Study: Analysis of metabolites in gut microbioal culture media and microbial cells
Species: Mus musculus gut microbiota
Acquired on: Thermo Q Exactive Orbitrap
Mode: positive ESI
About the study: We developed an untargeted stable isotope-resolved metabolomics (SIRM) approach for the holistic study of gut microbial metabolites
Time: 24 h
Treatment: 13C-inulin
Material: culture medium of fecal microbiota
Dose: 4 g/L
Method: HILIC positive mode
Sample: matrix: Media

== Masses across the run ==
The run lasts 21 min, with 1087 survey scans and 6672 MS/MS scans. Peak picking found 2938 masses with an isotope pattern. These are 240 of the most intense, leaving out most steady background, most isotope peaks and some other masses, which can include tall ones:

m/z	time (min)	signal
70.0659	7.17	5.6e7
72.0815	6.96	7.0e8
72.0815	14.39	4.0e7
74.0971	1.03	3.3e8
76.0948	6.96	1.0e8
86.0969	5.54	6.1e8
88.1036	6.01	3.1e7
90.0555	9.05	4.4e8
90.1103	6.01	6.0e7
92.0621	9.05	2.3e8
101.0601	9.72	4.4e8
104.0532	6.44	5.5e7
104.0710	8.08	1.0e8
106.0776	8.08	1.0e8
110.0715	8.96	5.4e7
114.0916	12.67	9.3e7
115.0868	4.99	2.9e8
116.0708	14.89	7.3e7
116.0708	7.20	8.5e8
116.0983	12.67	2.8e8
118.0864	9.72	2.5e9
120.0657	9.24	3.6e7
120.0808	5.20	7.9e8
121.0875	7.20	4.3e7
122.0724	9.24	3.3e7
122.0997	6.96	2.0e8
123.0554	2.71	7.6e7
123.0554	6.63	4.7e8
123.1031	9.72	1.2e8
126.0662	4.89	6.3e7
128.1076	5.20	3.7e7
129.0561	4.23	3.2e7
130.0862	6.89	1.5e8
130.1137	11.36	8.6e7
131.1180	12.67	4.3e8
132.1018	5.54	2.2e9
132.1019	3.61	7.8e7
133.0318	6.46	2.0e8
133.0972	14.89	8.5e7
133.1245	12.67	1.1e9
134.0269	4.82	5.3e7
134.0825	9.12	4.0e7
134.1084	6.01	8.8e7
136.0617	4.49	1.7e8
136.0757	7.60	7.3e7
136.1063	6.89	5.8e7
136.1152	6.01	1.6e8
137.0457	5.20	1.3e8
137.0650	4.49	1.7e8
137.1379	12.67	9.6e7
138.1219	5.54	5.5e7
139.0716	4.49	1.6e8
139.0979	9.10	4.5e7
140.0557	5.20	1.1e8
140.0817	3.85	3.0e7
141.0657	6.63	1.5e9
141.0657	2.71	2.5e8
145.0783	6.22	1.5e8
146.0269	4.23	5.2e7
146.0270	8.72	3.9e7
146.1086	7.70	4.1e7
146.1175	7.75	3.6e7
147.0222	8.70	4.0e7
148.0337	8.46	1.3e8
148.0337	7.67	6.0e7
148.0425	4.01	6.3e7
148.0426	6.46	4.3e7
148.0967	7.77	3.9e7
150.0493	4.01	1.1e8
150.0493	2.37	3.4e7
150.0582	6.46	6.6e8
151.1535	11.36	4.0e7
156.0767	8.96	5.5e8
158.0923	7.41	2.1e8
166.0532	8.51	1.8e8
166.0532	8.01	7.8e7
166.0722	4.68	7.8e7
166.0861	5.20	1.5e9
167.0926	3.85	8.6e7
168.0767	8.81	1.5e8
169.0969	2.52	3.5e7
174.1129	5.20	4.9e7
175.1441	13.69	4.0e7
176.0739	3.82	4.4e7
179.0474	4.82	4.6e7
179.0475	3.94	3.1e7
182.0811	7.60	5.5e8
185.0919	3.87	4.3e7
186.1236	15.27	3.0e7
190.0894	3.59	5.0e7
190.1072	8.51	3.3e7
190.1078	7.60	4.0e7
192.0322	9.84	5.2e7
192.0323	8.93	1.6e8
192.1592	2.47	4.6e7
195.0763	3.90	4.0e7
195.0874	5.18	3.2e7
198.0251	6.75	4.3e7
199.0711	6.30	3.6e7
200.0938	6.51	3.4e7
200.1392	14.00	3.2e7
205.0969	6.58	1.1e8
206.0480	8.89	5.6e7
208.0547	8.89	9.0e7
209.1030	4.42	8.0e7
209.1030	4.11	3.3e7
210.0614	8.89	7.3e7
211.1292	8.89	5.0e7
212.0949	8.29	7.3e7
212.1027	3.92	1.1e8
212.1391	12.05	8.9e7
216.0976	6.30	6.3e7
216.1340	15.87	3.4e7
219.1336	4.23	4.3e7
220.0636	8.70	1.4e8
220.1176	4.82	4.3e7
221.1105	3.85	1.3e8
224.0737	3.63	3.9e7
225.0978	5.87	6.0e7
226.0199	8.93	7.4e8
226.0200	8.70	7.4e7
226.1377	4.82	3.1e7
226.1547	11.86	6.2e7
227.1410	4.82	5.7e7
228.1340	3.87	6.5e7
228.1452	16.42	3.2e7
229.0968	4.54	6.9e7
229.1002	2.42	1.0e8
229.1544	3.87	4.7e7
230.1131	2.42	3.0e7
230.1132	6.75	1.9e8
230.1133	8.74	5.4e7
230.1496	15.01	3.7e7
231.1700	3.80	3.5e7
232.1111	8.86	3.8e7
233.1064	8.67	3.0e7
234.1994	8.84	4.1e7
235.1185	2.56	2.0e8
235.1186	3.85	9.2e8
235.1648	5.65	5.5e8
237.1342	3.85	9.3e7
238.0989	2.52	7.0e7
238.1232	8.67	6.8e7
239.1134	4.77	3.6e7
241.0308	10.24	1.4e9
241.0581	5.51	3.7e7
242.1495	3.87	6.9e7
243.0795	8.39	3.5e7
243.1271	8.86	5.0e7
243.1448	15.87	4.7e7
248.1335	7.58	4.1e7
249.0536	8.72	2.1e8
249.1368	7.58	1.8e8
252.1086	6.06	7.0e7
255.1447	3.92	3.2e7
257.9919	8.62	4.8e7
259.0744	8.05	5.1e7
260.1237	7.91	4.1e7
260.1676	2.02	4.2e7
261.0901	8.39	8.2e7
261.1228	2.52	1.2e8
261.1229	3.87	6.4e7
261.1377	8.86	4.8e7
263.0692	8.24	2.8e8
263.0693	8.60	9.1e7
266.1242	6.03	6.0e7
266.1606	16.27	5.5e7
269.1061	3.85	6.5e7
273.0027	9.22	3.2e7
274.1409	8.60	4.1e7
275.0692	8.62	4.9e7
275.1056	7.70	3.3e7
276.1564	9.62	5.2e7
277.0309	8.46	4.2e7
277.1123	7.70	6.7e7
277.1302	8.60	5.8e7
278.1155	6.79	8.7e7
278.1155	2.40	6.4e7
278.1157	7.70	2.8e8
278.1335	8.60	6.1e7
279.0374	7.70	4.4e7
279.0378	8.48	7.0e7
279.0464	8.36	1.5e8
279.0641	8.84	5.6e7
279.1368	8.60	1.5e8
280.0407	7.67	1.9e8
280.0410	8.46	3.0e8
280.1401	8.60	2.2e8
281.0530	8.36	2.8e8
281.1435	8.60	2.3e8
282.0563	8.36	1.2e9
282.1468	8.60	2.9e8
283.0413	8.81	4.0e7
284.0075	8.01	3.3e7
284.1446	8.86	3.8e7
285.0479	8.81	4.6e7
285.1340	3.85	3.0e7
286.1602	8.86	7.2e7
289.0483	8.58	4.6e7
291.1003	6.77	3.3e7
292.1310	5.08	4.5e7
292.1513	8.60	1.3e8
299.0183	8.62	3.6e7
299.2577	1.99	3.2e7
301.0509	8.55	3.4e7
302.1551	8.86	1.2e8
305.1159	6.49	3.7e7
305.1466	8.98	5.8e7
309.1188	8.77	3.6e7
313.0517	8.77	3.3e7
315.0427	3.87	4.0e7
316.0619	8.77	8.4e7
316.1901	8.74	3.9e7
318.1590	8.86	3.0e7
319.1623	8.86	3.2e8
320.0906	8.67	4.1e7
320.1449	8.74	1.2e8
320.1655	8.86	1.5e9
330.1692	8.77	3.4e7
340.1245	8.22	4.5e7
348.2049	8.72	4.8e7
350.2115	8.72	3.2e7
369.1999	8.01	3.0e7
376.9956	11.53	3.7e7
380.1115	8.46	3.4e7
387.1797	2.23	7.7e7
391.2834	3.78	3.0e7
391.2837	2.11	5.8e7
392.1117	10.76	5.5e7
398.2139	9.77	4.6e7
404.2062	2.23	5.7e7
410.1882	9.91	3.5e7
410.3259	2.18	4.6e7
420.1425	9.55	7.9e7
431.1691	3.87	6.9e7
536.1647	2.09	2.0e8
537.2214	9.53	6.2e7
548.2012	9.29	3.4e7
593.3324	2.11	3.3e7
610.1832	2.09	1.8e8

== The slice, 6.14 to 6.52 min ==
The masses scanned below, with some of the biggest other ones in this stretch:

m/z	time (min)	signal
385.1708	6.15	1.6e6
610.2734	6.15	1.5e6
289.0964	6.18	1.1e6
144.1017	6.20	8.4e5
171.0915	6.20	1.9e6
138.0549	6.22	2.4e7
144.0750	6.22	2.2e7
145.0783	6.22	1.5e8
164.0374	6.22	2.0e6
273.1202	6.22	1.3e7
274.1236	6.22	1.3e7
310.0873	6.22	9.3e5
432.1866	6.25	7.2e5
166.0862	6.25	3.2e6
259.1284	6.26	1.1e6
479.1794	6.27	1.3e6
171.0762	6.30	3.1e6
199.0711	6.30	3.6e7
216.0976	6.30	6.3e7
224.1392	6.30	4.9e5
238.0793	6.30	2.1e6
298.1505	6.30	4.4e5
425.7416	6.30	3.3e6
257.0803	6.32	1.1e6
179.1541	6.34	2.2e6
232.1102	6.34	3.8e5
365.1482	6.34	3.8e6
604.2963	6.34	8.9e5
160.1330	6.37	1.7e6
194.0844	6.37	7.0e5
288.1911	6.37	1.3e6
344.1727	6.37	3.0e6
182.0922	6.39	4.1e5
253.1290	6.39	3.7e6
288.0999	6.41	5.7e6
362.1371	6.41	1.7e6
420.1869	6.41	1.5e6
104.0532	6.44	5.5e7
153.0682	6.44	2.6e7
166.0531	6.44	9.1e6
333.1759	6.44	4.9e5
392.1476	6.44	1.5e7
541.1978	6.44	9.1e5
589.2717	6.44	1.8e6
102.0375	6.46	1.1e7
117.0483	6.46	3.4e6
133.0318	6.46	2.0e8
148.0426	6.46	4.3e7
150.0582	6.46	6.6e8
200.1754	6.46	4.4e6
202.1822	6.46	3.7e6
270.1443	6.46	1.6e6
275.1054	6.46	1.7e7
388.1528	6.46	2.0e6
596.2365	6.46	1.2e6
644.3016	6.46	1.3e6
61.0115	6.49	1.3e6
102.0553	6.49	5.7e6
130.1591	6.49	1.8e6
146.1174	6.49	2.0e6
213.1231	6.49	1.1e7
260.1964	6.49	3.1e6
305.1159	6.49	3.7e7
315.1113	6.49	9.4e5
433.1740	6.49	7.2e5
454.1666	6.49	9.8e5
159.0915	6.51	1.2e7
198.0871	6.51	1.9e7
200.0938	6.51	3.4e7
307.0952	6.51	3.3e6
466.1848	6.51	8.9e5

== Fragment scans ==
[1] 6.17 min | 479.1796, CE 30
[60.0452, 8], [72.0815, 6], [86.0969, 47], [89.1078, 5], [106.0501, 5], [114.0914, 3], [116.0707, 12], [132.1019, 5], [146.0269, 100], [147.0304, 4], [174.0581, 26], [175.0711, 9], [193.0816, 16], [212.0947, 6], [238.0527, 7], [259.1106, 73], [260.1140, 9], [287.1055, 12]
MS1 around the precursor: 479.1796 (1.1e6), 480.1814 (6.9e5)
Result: Small ions: 116.0707 C5H10NO2+, 106.0501 C3H8NO3+, 89.1078 C4H13N2+, 86.0969 C5H12N+, 72.0815 C4H10N+, 60.0452 C2H6NO+. Often a marker: 86.0969 (leucine or isoleucine immonium); isomers are possible.

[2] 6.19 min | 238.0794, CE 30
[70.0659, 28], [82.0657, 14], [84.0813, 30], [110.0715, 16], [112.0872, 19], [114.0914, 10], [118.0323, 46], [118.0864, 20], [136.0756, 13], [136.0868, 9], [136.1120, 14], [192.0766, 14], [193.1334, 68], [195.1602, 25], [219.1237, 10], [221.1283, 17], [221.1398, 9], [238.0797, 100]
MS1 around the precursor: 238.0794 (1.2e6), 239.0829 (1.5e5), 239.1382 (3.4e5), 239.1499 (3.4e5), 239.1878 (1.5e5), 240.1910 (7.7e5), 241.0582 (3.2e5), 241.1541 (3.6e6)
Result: Composition C8H13N3NaO4+; not identified further. Another ion of the same compound would help confirm this.

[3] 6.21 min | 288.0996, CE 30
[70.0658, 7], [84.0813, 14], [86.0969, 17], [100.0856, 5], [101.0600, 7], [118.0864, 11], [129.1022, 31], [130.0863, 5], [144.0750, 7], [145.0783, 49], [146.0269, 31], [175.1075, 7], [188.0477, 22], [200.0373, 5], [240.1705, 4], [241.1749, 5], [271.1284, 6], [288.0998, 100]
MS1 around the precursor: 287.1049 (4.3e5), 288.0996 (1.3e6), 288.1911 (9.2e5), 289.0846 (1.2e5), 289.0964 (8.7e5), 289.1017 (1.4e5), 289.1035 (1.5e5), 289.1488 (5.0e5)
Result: Small ions: 118.0864 C5H12NO2+, 101.0600 C5H9O2+, 86.0969 C5H12N+, 84.0813 C5H10N+, 70.0658 C4H8N+. Often a marker: 86.0969 (leucine or isoleucine immonium), 84.0813 (lysine or pipecolate immonium), 70.0658 (proline immonium); isomers are possible.

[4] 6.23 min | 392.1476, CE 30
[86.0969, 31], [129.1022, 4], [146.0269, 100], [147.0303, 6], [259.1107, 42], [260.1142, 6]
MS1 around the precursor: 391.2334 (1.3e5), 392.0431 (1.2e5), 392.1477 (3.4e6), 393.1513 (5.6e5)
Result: Tentative composition C15H26N3O7S+.
Peaks:
- 86.0969 = C5H12N+
- 146.0269 = C5H8NO2S+
- 259.1107 = C11H19N2O3S+

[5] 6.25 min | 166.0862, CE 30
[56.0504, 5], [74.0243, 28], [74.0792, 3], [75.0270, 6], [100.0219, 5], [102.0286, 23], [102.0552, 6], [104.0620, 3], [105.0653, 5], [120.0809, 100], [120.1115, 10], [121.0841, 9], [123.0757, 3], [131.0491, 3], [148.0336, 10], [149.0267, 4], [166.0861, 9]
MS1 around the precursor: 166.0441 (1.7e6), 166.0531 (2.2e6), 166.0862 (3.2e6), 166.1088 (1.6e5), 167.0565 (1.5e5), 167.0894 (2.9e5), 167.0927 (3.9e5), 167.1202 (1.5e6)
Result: Ion C9H12NO2+, likely [M+H]+ of C9H11NO2; structure open. The spectrum may be mixed.
Peaks:
- 56.0504 = C3H6N+
- 74.0243 = C2H4NO2+ (C7H8 lost)
- 102.0552 = C4H8NO2+ (C5H4 lost)
- 120.0809 = C8H10N+ (CH2O2 lost)
- 166.0861 = C9H12NO2+ precursor
Candidates, with the chance of each:
- Phenylalanine, NC(Cc1ccccc1)C(=O)O as [M+H]+, p=10%
- Cinnamic acid, O=C(O)C=Cc1ccccc1 as [M+NH4]+, p=7%
- not listed, p=83%

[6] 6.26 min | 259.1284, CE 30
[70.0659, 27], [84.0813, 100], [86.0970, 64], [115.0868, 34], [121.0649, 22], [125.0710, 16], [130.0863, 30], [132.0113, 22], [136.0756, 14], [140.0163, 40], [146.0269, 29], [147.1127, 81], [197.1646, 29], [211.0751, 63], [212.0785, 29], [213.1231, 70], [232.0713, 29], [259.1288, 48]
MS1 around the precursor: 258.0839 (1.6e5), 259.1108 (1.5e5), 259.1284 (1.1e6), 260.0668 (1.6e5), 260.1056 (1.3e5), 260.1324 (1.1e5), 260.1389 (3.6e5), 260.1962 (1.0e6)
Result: Ion C11H19N2O5+, likely [M+H]+ of C11H18N2O5; structure open. Likely class: Carboxylic acids and derivatives.
Peaks:
- 70.0659 = C4H8N+
- 84.0813 = C5H10N+
- 86.0970 = C5H12N+
- 115.0868 = C5H11N2O+
- 121.0649 = C8H9O+
- 125.0710 = C6H9N2O+
- 130.0863 = C6H12NO2+
- 136.0756 = C8H10NO+
- 147.1127 = C6H15N2O2+
- 213.1231 = C10H17N2O3+ (CH2O2 lost)
- 259.1288 = C11H19N2O5+ precursor

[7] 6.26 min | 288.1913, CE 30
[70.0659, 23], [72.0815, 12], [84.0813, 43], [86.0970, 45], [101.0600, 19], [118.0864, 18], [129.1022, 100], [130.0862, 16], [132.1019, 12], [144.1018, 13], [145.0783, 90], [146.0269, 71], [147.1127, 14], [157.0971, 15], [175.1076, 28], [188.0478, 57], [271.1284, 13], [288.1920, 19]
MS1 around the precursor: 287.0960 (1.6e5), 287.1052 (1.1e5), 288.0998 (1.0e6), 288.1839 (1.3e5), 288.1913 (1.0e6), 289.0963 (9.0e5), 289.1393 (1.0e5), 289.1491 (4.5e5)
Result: Ion C13H26N3O4+, likely [M+H]+ of C13H25N3O4; structure open. The spectrum may be mixed.
Peaks:
- 70.0659 = C4H8N+
- 72.0815 = C4H10N+
- 84.0813 = C5H10N+
- 86.0970 = C5H12N+
- 101.0600 = C5H9O2+
- 118.0864 = C5H12NO2+
- 129.1022 = C6H13N2O+
- 130.0862 = C6H12NO2+
- 132.1019 = C6H14NO2+
- 144.1018 = C7H14NO2+
- 147.1127 = C6H15N2O2+
- 157.0971 = C7H13N2O2+
- 175.1076 = C7H15N2O3+
- 288.1920 = C13H26N3O4+ precursor

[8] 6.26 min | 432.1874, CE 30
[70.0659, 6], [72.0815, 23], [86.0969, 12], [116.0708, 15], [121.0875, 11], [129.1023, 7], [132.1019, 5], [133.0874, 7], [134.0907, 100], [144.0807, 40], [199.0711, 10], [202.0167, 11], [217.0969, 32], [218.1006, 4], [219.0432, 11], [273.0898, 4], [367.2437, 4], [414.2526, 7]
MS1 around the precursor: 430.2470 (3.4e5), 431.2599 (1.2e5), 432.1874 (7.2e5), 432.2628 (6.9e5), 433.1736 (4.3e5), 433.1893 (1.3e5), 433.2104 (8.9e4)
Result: Small ions: 144.0807 C10H10N+, 116.0708 C5H10NO2+, 86.0969 C5H12N+, 72.0815 C4H10N+, 70.0659 C4H8N+.

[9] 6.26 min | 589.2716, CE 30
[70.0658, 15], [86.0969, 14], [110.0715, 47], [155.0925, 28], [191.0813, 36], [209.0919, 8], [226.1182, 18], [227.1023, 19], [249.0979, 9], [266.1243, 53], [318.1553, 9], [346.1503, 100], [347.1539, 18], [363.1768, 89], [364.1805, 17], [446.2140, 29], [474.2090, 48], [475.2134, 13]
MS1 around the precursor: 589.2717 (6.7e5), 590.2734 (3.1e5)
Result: Ion C26H37N8O8+, likely [M+H]+ of C26H36N8O8; structure open.
Peaks:
- 70.0658 = C4H8N+
- 86.0969 = C5H12N+
- 110.0715 = C5H8N3+
- 155.0925 = C6H11N4O+
- 191.0813 = C10H11N2O2+
- 209.0919 = C10H13N2O3+
- 226.1182 = C10H16N3O3+
- 227.1023 = C10H15N2O4+
- 446.2140 = C20H28N7O5+
- 474.2090 = C21H28N7O6+
Candidates for C26H36N8O8 [M+H]+, with the chance of each:
- NC(=O)CCC(NC(=O)C(Cc1cnc[nH]1)NC(=O)C1CCCN1C(=O)C1CCC(=O)N1)C(=O)N1CCCC1C(=O)O (in silico), p=14%
- not listed, p=86%

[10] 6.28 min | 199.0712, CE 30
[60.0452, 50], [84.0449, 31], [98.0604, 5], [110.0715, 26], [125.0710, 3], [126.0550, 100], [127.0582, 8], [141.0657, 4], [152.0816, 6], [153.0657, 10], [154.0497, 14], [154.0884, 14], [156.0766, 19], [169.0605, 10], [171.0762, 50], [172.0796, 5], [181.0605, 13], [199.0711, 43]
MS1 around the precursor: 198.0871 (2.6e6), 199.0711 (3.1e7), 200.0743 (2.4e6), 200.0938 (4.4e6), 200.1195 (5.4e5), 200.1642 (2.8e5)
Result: Composition C8H11N2O4+; not identified further. Likely class: Carboxylic acids and derivatives.
Peaks:
- 60.0452 = C2H6NO+
- 84.0449 = C4H6NO+
- 98.0604 = C5H8NO+
- 126.0550 = C6H8NO2+ (C2H3NO2 lost)
- 141.0657 = C6H9N2O2+ (C2H2O2 lost)
- 153.0657 = C7H9N2O2+ (CH2O2 lost)
- 154.0497 = C7H8NO3+ (CH3NO lost)
- 169.0605 = C7H9N2O3+ (CH2O lost)
- 171.0762 = C7H11N2O3+ (CO lost)
- 181.0605 = C8H9N2O3+ (H2O lost)
- 199.0711 = C8H11N2O4+ precursor

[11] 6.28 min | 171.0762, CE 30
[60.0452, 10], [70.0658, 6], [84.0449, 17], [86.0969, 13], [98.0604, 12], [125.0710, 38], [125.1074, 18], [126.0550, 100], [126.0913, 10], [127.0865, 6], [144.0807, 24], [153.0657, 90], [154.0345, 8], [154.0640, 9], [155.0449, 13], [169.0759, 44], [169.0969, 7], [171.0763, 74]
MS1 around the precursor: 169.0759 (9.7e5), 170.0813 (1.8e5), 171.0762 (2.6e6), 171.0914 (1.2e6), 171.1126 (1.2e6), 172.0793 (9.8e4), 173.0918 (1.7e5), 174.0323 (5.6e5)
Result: Elutes with scan 10, which has this ion among its fragments, so it may be a piece broken off in the ion source. Going by this scan only: Tentative composition C7H11N2O3+.
Peaks:
- 60.0452 = C2H6NO+
- 70.0658 = C4H8N+
- 84.0449 = C4H6NO+ (C3H5NO2 lost)
- 98.0604 = C5H8NO+ (C2H3NO2 lost)
- 125.0710 = C6H9N2O+ (CH2O2 lost)
- 126.0550 = C6H8NO2+ (CH3NO lost)
- 127.0865 = C6H11N2O+ (CO2 lost)
- 153.0657 = C7H9N2O2+ (H2O lost)
- 155.0449 = C6H7N2O3+ (CH4 lost)
- 171.0763 = C7H11N2O3+ precursor

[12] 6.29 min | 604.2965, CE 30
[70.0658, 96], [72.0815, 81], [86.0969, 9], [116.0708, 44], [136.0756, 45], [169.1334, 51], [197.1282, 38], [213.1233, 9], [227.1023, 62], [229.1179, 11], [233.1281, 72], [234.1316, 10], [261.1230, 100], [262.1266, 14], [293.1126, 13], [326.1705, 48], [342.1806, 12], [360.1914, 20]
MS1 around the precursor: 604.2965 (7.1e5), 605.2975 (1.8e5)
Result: [M+H]+ of C29H41N5O9; a weak lead is beta-casochemotide-1, CC(C)C(NC(=O)C1CCCN1C(=O)C(N)Cc1ccc(O)cc1)C(=O)NC(CCC(=O)O)C(=O)N1CCCC1C(=O)O or something close to it. Likely class: Polypeptides.
Peaks:
- 70.0658 = C4H8N+
- 72.0815 = C4H10N+
- 86.0969 = C5H12N+
- 116.0708 = C5H10NO2+
- 136.0756 = C8H10NO+
- 169.1334 = C9H17N2O+
- 197.1282 = C10H17N2O2+
- 213.1233 = C10H17N2O3+
- 227.1023 = C10H15N2O4+
- 229.1179 = C10H17N2O4+
- 233.1281 = C13H17N2O2+
- 261.1230 = C14H17N2O3+
- 326.1705 = C15H24N3O5+
- 342.1806 = C19H24N3O3+
- 360.1914 = C19H26N3O4+
Candidates for C29H41N5O9 [M+H]+, with the chance of each:
- beta-casochemotide-1, CC(C)C(NC(=O)C1CCCN1C(=O)C(N)Cc1ccc(O)cc1)C(=O)NC(CCC(=O)O)C(=O)N1CCCC1C(=O)O, p=44%
- not listed, p=56%

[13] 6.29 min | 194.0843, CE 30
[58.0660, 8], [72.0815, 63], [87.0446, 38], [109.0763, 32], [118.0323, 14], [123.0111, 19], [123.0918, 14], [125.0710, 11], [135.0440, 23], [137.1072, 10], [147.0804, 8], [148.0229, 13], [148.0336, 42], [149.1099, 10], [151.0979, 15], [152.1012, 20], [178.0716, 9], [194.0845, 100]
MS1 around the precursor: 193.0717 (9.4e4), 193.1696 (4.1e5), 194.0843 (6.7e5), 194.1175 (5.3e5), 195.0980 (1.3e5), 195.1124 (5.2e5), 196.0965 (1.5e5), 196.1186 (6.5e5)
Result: Tentative composition C7H16NO3S+. The call may need more than this one scan.

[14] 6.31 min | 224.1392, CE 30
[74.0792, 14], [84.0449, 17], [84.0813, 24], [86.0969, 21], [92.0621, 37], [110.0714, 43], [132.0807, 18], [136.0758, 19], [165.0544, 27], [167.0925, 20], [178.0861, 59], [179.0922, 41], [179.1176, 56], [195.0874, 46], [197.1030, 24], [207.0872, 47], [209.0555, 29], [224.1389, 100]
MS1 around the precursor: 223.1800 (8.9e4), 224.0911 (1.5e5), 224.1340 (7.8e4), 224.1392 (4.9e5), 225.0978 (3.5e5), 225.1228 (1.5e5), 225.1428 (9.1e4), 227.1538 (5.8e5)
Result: Tentative composition C11H18N3O2+.
Peaks:
- 84.0449 = C4H6NO+
- 84.0813 = C5H10N+
- 86.0969 = C5H12N+
- 92.0621 = C7H8+•
- 110.0714 = C5H8N3+
- 132.0807 = C9H10N+ (C2H8N2O2 lost)
- 136.0758 = C8H10NO+ (C3H8N2O lost)
- 178.0861 = C10H12NO2+ (CH6N2 lost)
- 179.1176 = C10H15N2O+ (CH3NO lost)
- 224.1389 = C11H18N3O2+ precursor

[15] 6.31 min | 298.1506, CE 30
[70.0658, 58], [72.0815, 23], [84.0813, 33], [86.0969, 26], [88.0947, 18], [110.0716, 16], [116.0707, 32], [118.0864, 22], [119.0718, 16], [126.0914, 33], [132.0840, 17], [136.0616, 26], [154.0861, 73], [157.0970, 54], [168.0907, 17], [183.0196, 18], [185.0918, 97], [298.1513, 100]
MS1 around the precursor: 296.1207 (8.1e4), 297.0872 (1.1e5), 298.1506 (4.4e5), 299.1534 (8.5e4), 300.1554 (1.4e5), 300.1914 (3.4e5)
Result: Small ions: 118.0864 C5H12NO2+, 116.0707 C5H10NO2+, 86.0969 C5H12N+, 84.0813 C5H10N+, 72.0815 C4H10N+, 70.0658 C4H8N+. Often a marker: 86.0969 (leucine or isoleucine immonium), 84.0813 (lysine or pipecolate immonium), 70.0658 (proline immonium); isomers are possible.

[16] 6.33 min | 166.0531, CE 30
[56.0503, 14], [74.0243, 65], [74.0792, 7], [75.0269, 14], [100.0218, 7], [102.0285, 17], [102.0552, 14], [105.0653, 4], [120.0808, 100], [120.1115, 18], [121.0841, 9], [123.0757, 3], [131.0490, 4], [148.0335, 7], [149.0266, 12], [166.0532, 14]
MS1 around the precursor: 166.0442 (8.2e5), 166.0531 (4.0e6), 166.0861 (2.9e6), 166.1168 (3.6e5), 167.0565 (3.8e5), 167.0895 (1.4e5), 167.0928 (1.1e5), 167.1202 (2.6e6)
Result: Composition C5H12NO3S+; not identified further. Another ion of the same compound would help confirm this. Much of the strong signal is not assigned to this ion. The spectrum may be mixed.

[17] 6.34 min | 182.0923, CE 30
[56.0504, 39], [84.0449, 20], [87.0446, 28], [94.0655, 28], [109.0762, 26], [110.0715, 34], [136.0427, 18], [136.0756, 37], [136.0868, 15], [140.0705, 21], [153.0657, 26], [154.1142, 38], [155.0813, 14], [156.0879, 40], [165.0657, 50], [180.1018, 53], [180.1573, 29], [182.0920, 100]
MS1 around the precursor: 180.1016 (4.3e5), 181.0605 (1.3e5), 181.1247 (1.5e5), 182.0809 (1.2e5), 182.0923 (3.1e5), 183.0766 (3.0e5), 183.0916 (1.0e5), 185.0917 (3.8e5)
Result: Composition C8H12N3O2+; not identified further.
Peaks:
- 56.0504 = C3H6N+
- 84.0449 = C4H6NO+ (C4H6N2O lost)
- 87.0446 = C4H7O2+ (C4H5N3 lost)
- 94.0655 = C6H8N+ (C2H4N2O2 lost)
- 109.0762 = C6H9N2+ (C2H3NO2 lost)
- 110.0715 = C5H8N3+ (C3H4O2 lost)
- 136.0868 = C7H10N3+ (CH2O2 lost)
- 140.0705 = C7H10NO2+ (CH2N2 lost)
- 153.0657 = C7H9N2O2+ (CH3N lost)
- 155.0813 = C7H11N2O2+ (HCN lost)
- 165.0657 = C8H9N2O2+ (NH3 lost)
- 182.0920 = C8H12N3O2+ precursor

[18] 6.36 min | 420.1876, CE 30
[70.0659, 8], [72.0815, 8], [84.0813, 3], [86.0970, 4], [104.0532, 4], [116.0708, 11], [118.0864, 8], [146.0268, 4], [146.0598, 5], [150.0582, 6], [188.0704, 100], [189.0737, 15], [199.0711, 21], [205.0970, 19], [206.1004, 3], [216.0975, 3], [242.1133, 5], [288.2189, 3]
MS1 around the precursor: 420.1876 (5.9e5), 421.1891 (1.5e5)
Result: Small ions: 118.0864 C5H12NO2+, 116.0708 C5H10NO2+, 72.0815 C4H10N+, 70.0659 C4H8N+.

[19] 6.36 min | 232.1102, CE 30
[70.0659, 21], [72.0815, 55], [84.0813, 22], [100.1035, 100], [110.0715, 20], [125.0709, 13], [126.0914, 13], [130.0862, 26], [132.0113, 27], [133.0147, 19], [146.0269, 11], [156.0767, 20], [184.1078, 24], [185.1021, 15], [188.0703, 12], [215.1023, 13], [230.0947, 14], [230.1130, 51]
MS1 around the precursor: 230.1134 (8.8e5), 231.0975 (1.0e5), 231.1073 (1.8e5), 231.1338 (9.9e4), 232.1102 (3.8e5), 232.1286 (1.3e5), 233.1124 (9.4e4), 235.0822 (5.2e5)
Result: Tentative composition C9H16N3O4+. What was isolated is the M+2 isotope of that ion.

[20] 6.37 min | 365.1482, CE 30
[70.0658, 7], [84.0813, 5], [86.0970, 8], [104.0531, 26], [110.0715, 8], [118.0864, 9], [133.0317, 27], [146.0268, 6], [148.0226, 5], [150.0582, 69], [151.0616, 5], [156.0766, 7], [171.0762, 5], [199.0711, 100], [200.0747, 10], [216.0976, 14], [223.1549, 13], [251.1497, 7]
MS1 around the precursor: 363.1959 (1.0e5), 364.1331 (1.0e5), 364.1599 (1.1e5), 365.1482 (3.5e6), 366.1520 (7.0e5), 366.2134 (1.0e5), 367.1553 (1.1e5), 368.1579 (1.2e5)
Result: Small ions: 156.0766 C6H10N3O2+, 118.0864 C5H12NO2+, 110.0715 C5H8N3+, 86.0970 C5H12N+, 70.0658 C4H8N+. Formula candidates: C13H25N4O6S+, score 0.12.

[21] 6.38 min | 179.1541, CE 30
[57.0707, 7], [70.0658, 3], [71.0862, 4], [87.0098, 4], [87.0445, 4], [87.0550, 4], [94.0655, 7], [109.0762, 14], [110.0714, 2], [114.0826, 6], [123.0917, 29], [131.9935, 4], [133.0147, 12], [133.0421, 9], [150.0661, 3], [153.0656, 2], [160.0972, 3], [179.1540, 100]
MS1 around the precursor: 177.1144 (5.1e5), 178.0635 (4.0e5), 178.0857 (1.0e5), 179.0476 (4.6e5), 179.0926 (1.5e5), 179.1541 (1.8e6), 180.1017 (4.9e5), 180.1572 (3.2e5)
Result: Ion C11H19N2+, likely [M+H]+ of C11H18N2; structure open.
Peaks:
- 57.0707 = C4H9+
- 70.0658 = C4H8N+
- 71.0862 = C5H11+
- 94.0655 = C6H8N+ (C5H11N lost)
- 109.0762 = C6H9N2+ (C5H10 lost)
- 123.0917 = C7H11N2+ (C4H8 lost)
- 179.1540 = C11H19N2+ precursor

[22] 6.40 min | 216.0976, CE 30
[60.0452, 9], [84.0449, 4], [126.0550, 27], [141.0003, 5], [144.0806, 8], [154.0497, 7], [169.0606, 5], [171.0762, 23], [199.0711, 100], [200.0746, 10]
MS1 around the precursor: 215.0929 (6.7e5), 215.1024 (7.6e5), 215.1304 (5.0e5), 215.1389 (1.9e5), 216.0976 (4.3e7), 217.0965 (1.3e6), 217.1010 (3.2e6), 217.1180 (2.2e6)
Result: Composition C8H14N3O4+; not identified further. Likely class: Carboxylic acids and derivatives.
Peaks:
- 60.0452 = C2H6NO+
- 126.0550 = C6H8NO2+ (C2H6N2O2 lost)
- 154.0497 = C7H8NO3+ (CH6N2O lost)
- 169.0606 = C7H9N2O3+ (CH5NO lost)
- 171.0762 = C7H11N2O3+ (CH3NO lost)
- 199.0711 = C8H11N2O4+ (NH3 lost)

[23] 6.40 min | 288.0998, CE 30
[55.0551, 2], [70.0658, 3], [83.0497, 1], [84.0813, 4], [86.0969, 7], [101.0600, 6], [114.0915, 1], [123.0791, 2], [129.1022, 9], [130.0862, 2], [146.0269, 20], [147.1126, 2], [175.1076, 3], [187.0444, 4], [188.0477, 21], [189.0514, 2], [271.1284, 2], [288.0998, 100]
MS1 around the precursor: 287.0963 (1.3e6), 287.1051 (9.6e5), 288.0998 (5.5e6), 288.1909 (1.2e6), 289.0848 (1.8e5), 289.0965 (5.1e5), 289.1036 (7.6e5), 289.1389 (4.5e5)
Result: Small ions: 147.1126 C6H15N2O2+, 101.0600 C5H9O2+, 86.0969 C5H12N+, 84.0813 C5H10N+, 83.0497 C5H7O+, 70.0658 C4H8N+, 55.0551 C4H7+. Often a marker: 86.0969 (leucine or isoleucine immonium), 84.0813 (lysine or pipecolate immonium); isomers are possible.

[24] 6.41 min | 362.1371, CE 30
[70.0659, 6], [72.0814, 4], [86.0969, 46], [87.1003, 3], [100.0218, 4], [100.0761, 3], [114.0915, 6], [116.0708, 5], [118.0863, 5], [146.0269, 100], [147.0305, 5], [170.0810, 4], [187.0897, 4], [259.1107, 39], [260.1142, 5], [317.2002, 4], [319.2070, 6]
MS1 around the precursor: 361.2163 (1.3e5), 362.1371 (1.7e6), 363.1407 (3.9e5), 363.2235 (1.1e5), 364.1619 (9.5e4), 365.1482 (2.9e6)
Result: Small ions: 116.0708 C5H10NO2+, 114.0915 C6H12NO+, 86.0969 C5H12N+, 70.0659 C4H8N+. Often a marker: 86.0969 (leucine or isoleucine immonium); isomers are possible. Formula candidates: C14H24N3O6S+, score 0.14.

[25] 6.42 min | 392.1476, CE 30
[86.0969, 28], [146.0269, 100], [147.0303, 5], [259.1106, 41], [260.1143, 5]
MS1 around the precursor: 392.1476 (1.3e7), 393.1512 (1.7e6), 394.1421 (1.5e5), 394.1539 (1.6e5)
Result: Tentative composition C15H26N3O7S+.
Peaks:
- 86.0969 = C5H12N+
- 146.0269 = C5H8NO2S+
- 259.1106 = C11H19N2O3S+

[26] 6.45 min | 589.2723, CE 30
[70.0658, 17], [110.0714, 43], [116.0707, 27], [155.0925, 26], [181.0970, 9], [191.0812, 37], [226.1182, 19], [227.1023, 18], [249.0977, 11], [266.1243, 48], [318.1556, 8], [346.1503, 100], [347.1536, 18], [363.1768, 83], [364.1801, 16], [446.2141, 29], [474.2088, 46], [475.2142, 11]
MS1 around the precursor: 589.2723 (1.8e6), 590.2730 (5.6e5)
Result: Ion C26H37N8O8+, likely [M+H]+ of C26H36N8O8; structure open.
Peaks:
- 70.0658 = C4H8N+
- 110.0714 = C5H8N3+
- 116.0707 = C5H10NO2+
- 155.0925 = C6H11N4O+
- 181.0970 = C9H13N2O2+
- 191.0812 = C10H11N2O2+
- 226.1182 = C10H16N3O3+
- 227.1023 = C10H15N2O4+
- 446.2141 = C20H28N7O5+
- 474.2088 = C21H28N7O6+
Candidates for C26H36N8O8 [M+H]+, with the chance of each:
- NC(=O)CCC(NC(=O)C(Cc1cnc[nH]1)NC(=O)C1CCCN1C(=O)C1CCC(=O)N1)C(=O)N1CCCC1C(=O)O (in silico), p=14%
- not listed, p=86%

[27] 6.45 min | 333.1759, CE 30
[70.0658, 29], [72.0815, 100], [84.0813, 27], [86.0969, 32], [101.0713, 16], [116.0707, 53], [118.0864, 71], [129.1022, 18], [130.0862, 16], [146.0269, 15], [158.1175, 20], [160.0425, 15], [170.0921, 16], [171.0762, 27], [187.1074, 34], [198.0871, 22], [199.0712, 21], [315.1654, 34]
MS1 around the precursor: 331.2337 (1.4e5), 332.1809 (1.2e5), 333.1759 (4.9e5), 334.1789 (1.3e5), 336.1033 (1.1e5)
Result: Mass differences fit H2O to 315.1654. Formula candidates: C13H25N4O6+, score 0.73. The first would be C13H24N4O6 as [M+H]+. Under C13H25N4O6+: assigned ions: 315.1654 C13H23N4O5+, 199.0712 C8H11N2O4+, 198.0871 C8H12N3O3+, 187.1074 C8H15N2O3+, 171.0762 C7H11N2O3+, 170.0921 C7H12N3O2+, 158.1175 C8H16NO2+, 130.0862 C6H12NO2+, 129.1022 C6H13N2O+, 118.0864 C5H12NO2+, 116.0707 C5H10NO2+, 101.0713 C4H9N2O+, 86.0969 C5H12N+, 84.0813 C5H10N+, 72.0815 C4H10N+, 70.0658 C4H8N+.

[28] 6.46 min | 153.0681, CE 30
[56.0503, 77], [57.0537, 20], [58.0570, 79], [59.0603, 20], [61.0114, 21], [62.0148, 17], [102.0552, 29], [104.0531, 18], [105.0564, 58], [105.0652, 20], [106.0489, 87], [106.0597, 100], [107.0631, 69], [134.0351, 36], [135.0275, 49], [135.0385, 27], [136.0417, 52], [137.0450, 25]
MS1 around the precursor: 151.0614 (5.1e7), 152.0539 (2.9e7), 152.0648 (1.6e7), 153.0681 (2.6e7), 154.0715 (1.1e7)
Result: Mass differences fit NH3 to 136.0417, CH2O2 to 107.0631, CH4S to 105.0652. Small ions: 105.0652 C3H9N2O2+, 56.0503 C3H6N+.

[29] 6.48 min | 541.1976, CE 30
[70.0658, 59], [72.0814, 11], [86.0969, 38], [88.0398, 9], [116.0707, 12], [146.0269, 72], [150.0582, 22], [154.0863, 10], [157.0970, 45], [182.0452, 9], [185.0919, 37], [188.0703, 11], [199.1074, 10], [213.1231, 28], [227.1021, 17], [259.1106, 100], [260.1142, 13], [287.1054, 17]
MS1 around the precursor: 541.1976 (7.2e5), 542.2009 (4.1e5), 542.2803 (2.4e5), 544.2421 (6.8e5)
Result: Small ions: 116.0707 C5H10NO2+, 88.0398 C3H6NO2+, 86.0969 C5H12N+, 72.0814 C4H10N+, 70.0658 C4H8N+. Often a marker: 86.0969 (leucine or isoleucine immonium), 70.0658 (proline immonium); isomers are possible.

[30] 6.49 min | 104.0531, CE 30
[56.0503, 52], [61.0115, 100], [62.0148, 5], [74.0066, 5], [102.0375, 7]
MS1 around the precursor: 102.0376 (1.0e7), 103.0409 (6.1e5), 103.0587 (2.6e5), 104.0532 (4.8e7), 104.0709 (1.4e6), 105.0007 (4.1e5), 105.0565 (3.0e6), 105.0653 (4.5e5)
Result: Composition C4H10NS+; not identified further. Possibly formed in the source.
Peaks:
- 56.0503 = C3H6N+ (CH4S lost)
- 61.0115 = C2H5S+ (C2H5N lost)
- 74.0066 = C2H4NS+ (C2H6 lost)

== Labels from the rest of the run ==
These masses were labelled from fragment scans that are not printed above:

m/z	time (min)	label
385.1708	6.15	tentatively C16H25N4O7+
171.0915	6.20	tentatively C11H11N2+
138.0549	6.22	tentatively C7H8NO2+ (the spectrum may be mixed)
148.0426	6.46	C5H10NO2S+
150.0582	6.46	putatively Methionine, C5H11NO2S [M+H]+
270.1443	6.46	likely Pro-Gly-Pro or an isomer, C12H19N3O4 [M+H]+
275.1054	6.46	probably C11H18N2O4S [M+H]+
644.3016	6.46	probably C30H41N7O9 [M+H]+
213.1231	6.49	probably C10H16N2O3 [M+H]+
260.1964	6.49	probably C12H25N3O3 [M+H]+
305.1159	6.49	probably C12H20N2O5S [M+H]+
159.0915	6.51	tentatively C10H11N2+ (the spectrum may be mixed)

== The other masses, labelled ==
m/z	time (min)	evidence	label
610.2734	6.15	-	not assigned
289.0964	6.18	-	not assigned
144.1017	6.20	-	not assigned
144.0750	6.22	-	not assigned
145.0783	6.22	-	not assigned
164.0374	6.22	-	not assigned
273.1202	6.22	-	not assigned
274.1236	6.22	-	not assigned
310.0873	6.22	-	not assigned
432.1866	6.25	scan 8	not assigned
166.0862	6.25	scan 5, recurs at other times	probably C9H11NO2 [M+H]+ (the spectrum may be mixed) (perhaps background, or a peak's tail)
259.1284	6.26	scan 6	probably C11H18N2O5 [M+H]+
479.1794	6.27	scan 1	not assigned
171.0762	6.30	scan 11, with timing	C7H11N2O3+, probably an in-source fragment of the molecule that gives 216.0976 (C8H13N3O4)
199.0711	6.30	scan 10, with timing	probably [M+H-NH3]+ of the molecule that gives 216.0976 (C8H13N3O4)
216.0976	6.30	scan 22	C8H14N3O4+, which with 238.0793, 199.0711 and 171.0762 fits [M+H]+ of C8H13N3O4
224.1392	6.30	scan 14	tentatively C11H18N3O2+
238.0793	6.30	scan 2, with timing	probably [M+Na]+ of the molecule that gives 216.0976 (C8H13N3O4)
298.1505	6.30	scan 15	not assigned
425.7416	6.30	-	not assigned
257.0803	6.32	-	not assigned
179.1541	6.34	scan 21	probably C11H18N2 [M+H]+
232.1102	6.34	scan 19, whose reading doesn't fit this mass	not assigned
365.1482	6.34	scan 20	not assigned
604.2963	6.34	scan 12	tentatively beta-casochemotide-1 or an isomer, C29H41N5O9 [M+H]+
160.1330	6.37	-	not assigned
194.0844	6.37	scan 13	tentatively C7H16NO3S+
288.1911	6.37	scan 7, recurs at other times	probably C13H25N3O4 [M+H]+ (the spectrum may be mixed) (perhaps background, or a peak's tail)
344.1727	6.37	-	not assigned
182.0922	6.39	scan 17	C8H12N3O2+
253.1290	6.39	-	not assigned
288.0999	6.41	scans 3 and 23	not assigned
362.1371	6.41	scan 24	not assigned
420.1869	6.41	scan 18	not assigned
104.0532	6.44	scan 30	C4H10NS+
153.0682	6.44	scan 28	not assigned
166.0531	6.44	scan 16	probably C5H12NO3S+ (the spectrum may be mixed)
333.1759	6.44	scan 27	not assigned
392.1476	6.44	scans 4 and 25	tentatively C15H26N3O7S+
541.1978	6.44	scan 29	not assigned
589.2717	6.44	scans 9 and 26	probably C26H36N8O8 [M+H]+
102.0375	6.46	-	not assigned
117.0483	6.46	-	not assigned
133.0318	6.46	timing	probably [M+H-NH3]+ of the molecule that gives 150.0582 (putatively Methionine)
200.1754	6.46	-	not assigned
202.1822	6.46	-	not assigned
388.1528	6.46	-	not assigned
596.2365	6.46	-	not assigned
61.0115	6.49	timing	probably an in-source fragment of the molecule that gives 104.0532 (C4H10NS+)
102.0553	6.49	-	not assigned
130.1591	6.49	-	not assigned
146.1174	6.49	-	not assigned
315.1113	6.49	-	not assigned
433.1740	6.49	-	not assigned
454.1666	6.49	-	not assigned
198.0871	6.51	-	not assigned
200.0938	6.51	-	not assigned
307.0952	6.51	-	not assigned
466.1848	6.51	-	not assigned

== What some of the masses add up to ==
- At 6.30 min, 4 masses probably come from one molecule, C8H13N3O4: 216.0976 [M+H]+, 238.0793 [M+Na]+, 199.0711 [M+H-NH3]+ and 171.0762 fragment.
- At 6.46 min, 2 masses probably come from one molecule, putatively Methionine (C5H11NO2S): 150.0582 [M+H]+ and 133.0318 [M+H-NH3]+.